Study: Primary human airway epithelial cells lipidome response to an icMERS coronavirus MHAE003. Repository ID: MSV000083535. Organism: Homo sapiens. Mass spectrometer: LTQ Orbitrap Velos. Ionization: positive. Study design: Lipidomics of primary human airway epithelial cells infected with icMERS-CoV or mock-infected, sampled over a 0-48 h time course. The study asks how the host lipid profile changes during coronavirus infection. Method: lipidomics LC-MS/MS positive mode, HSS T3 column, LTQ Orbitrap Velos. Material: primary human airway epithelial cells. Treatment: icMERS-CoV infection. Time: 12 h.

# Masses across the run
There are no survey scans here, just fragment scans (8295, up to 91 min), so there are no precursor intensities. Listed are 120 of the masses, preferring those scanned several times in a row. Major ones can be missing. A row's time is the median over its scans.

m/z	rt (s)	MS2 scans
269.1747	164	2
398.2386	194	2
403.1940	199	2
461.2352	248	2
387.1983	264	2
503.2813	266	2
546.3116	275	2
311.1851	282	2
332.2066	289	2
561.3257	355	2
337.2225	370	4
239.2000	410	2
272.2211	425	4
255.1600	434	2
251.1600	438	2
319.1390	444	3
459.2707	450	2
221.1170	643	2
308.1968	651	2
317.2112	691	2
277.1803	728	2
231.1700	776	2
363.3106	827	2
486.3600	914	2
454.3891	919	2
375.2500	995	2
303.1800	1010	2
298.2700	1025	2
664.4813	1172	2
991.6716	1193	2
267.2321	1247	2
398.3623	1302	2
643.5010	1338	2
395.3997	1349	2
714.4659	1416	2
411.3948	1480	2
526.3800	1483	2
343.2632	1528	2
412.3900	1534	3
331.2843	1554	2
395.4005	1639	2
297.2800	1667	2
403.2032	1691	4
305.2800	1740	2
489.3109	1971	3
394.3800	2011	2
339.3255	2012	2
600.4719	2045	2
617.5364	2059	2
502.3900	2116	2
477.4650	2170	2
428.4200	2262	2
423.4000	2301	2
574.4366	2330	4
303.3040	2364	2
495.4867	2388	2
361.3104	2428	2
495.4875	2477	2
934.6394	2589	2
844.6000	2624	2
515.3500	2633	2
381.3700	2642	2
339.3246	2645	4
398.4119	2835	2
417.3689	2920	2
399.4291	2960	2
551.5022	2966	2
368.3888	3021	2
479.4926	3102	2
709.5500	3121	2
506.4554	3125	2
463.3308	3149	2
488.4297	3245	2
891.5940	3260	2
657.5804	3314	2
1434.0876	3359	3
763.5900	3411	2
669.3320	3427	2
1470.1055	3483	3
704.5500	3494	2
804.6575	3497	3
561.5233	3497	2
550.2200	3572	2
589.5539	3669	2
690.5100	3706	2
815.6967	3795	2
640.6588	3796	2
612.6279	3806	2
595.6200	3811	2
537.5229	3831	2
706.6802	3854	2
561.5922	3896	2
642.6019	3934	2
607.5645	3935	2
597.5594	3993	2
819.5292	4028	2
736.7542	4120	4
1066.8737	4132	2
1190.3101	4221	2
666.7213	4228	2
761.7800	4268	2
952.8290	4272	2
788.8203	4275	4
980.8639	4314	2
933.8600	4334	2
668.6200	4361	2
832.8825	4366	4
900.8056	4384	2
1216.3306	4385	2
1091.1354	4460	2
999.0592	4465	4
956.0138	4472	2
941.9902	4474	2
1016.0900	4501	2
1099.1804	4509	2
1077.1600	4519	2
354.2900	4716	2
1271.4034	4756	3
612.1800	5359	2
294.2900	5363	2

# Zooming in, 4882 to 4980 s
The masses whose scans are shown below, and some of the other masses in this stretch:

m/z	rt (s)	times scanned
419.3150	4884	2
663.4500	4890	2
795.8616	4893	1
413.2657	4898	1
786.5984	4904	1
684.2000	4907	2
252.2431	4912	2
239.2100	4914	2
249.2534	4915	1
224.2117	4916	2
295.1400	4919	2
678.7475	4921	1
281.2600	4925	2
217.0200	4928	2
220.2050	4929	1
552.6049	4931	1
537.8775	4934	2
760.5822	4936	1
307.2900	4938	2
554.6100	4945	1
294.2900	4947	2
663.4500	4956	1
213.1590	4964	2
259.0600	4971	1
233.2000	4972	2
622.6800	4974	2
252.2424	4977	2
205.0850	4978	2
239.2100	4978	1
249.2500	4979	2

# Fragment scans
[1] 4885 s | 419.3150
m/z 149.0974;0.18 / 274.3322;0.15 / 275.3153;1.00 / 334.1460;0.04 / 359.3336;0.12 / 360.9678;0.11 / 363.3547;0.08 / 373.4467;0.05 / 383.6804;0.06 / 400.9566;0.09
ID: Best ion formula, uncertain: C26H43O4+. A better scan would help confirm this. Some main peaks are unassigned, so the spectrum may be mixed.

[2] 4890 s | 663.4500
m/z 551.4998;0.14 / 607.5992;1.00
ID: The ion is C42H64O4P+. A better scan would help confirm this. Some main peaks are unassigned, so the spectrum may be mixed.

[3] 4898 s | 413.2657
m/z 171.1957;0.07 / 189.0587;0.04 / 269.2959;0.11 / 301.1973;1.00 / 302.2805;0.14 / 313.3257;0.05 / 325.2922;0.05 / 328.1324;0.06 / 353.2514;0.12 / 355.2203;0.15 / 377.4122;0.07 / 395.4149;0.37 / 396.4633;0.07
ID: Best ion formula, uncertain: C24H38NaO4+. This ion alone may not settle the call.

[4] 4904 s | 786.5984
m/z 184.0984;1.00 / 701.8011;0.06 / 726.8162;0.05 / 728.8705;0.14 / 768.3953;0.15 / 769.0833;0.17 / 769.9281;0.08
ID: Best ion formula, uncertain: C44H85NO8P+.

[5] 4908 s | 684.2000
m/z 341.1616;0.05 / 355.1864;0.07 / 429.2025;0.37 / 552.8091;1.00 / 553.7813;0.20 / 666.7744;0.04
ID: Likely siloxane background ion. A better scan would help confirm this.

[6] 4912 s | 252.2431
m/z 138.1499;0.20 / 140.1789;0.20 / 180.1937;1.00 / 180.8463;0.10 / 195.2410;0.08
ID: The ion is C15H30N3+. A better scan would help confirm this. Some main peaks are unassigned, so the spectrum may be mixed.

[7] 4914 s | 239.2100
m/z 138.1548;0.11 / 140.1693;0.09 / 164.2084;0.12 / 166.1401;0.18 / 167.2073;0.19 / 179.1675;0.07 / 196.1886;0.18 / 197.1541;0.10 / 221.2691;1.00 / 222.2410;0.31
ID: The ion is C14H27N2O+. A better scan would help confirm this. Some main peaks are unassigned, so the spectrum may be mixed.

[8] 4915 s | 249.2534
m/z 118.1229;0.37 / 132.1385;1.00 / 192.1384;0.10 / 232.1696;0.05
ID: Fragments with one fitting formula: 132.1385 C7H18NO+, 118.1229 C6H16NO+. No formula scored well. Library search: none.

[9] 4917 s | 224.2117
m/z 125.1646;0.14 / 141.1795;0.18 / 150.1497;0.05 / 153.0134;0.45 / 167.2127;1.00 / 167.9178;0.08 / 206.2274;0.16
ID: The ion is C13H26N3+. A better scan would help confirm this. Some main peaks are unassigned, so the spectrum may be mixed.

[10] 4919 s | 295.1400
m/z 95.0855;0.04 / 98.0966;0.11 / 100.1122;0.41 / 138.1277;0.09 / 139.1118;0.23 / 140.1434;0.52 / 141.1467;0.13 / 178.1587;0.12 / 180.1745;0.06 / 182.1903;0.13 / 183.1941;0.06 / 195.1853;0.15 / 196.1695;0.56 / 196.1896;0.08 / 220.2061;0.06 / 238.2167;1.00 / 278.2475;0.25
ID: Fragments with one fitting formula: 140.1434 C9H18N+, 138.1277 C9H16N+, 100.1122 C6H14N+, 98.0966 C6H12N+. No formula scored well. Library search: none.

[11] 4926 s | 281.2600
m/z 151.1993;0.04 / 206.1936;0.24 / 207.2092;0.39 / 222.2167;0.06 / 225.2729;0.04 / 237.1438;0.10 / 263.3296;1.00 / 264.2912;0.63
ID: Best ion formula, uncertain: C17H33N2O+. A better scan would help confirm this. Some main peaks are unassigned, so the spectrum may be mixed.

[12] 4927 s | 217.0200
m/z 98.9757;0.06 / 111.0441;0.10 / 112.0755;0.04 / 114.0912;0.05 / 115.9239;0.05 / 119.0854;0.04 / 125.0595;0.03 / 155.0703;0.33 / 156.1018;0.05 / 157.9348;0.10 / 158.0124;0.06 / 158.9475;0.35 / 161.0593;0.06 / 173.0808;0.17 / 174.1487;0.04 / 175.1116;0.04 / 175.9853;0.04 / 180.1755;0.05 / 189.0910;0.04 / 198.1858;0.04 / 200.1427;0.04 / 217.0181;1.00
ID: No formula scored well. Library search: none.

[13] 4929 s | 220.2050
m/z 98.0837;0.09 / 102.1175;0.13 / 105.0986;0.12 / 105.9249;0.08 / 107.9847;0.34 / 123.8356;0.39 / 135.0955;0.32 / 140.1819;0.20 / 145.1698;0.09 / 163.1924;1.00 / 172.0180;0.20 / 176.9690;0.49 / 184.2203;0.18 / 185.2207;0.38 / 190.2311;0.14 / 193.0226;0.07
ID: Best ion formula, uncertain: C15H26N+. A better scan would help confirm this. Some main peaks are unassigned, so the spectrum may be mixed.

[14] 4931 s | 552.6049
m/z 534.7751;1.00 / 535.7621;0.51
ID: Likely inorganic or metal-containing ion.

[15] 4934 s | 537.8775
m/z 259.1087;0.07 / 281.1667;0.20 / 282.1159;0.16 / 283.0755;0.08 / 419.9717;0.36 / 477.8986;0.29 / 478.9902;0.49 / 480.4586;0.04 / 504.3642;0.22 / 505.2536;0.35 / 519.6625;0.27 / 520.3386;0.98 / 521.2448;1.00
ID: Likely inorganic or metal-containing ion. A better scan would help confirm this.

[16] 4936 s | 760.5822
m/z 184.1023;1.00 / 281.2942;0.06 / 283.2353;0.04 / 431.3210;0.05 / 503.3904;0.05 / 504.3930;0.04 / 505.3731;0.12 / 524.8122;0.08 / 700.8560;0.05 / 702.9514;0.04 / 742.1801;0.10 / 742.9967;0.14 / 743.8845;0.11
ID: Best ion formula, uncertain: C42H83NO8P+. A better scan would help confirm this.

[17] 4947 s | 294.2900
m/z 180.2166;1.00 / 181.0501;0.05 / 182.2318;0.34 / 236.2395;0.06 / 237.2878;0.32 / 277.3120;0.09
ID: The ion is C18H36N3+. A better scan would help confirm this. Some main peaks are unassigned, so the spectrum may be mixed.

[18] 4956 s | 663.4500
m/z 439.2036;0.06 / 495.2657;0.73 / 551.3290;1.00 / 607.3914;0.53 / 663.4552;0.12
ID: Likely Tris(2,4-di-tert-butylphenyl)phosphate, CC(C)(C)c1ccc(OP(=O)(Oc2ccc(C(C)(C)C)cc2C(C)(C)C)Oc2ccc(C(C)(C)C)cc2C(C)(C)C)c(C(C)(C)C)c1 (C42H63O4P, [M+H]+). Class: Organic phosphoric acids and derivatives.
Fragment ions:
- m/z 663.4552 C42H64O4P+ (precursor)
- m/z 607.3914 C38H56O4P+
- m/z 551.3290 C34H48O4P+
- m/z 495.2657 C30H40O4P+
- m/z 439.2036 C26H32O4P+
Possible structures for C42H63O4P [M+H]+ (probability):
- Tris(2,4-di-tert-butylphenyl)phosphate, CC(C)(C)c1ccc(OP(=O)(Oc2ccc(C(C)(C)C)cc2C(C)(C)C)Oc2ccc(C(C)(C)C)cc2C(C)(C)C)c(C(C)(C)C)c1: 0.80
- tris(3,5-ditert-butylphenyl) phosphate, CC(C)(C)c1cc(OP(=O)(Oc2cc(C(C)(C)C)cc(C(C)(C)C)c2)Oc2cc(C(C)(C)C)cc(C(C)(C)C)c2)cc(C(C)(C)C)c1: 0.04
- other: 0.16

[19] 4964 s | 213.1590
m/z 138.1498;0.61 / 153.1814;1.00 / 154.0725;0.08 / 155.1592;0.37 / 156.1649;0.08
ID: The ion is C11H21N2O2+. A better scan would help confirm this. Some main peaks are unassigned, so the spectrum may be mixed.

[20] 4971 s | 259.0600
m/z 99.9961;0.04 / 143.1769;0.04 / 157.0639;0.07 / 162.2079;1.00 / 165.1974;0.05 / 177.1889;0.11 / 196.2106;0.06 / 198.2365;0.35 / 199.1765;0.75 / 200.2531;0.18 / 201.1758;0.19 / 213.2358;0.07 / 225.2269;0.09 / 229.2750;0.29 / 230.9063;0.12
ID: Best ion formula, uncertain: C14H11O5+. A better scan would help confirm this. Some main peaks are unassigned, so the spectrum may be mixed.

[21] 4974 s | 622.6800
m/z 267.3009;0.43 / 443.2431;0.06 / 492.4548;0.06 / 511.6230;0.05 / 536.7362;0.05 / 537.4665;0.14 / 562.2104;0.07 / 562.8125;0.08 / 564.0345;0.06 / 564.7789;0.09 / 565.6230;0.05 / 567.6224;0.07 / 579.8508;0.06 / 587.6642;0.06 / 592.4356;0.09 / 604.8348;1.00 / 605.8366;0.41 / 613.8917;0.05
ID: Likely inorganic or metal-containing ion.

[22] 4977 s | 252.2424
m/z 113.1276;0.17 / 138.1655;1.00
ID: The ion is C15H30N3+. A better scan would help confirm this. Some main peaks are unassigned, so the spectrum may be mixed.

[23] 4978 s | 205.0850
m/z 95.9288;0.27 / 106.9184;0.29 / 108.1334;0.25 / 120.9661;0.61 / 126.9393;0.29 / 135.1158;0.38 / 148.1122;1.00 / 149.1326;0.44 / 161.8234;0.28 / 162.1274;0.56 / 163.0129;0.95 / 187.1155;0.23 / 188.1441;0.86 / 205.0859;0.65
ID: No formula scored well. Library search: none.

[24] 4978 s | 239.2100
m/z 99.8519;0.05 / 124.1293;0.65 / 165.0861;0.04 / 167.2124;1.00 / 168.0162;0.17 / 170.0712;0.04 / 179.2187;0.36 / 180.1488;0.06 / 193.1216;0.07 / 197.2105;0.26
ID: Best ion formula, uncertain: C14H27N2O+. A better scan would help confirm this. Some main peaks are unassigned, so the spectrum may be mixed.

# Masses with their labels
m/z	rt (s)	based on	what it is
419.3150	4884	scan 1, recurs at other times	tentatively C26H43O4+ (the spectrum may be mixed) (perhaps background, or a peak's tail)
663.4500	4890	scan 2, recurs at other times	probably C42H64O4P+ (the spectrum may be mixed) (perhaps background, or a peak's tail)
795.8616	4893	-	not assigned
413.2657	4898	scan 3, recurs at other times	tentatively C24H38NaO4+ (perhaps background, or a peak's tail)
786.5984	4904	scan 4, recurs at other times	tentatively C44H85NO8P+ (perhaps background, or a peak's tail)
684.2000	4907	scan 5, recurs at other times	probably a siloxane background ion (perhaps background, or a peak's tail)
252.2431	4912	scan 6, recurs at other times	probably C15H30N3+ (the spectrum may be mixed) (perhaps background, or a peak's tail)
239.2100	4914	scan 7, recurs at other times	probably C14H27N2O+ (the spectrum may be mixed) (perhaps background, or a peak's tail)
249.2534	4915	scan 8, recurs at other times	not assigned (perhaps background, or a peak's tail)
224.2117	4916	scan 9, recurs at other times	probably C13H26N3+ (the spectrum may be mixed) (perhaps background, or a peak's tail)
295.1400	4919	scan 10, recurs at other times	not assigned (perhaps background, or a peak's tail)
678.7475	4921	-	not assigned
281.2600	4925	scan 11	tentatively C17H33N2O+ (the spectrum may be mixed)
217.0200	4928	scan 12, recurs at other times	not assigned (perhaps background, or a peak's tail)
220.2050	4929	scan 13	tentatively C15H26N+ (the spectrum may be mixed)
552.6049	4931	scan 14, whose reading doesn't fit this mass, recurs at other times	not assigned (perhaps background, or a peak's tail)
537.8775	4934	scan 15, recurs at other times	probably an inorganic or metal-containing ion (perhaps background, or a peak's tail)
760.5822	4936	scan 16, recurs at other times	tentatively C42H83NO8P+ (perhaps background, or a peak's tail)
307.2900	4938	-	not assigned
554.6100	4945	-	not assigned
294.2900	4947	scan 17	probably C18H36N3+ (the spectrum may be mixed)
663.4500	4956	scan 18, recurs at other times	likely Tris(2,4-di-tert-butylphenyl)phosphate, C42H63O4P [M+H]+, usually a lab contaminant (perhaps background, or a peak's tail)
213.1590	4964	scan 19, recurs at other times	probably C11H21N2O2+ (the spectrum may be mixed) (perhaps background, or a peak's tail)
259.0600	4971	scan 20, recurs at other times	tentatively C14H11O5+ (the spectrum may be mixed) (perhaps background, or a peak's tail)
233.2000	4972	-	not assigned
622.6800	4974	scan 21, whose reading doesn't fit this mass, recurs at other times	not assigned (perhaps background, or a peak's tail)
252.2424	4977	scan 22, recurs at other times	probably C15H30N3+ (the spectrum may be mixed) (perhaps background, or a peak's tail)
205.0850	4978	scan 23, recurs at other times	not assigned (perhaps background, or a peak's tail)
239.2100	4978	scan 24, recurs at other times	tentatively C14H27N2O+ (the spectrum may be mixed) (perhaps background, or a peak's tail)
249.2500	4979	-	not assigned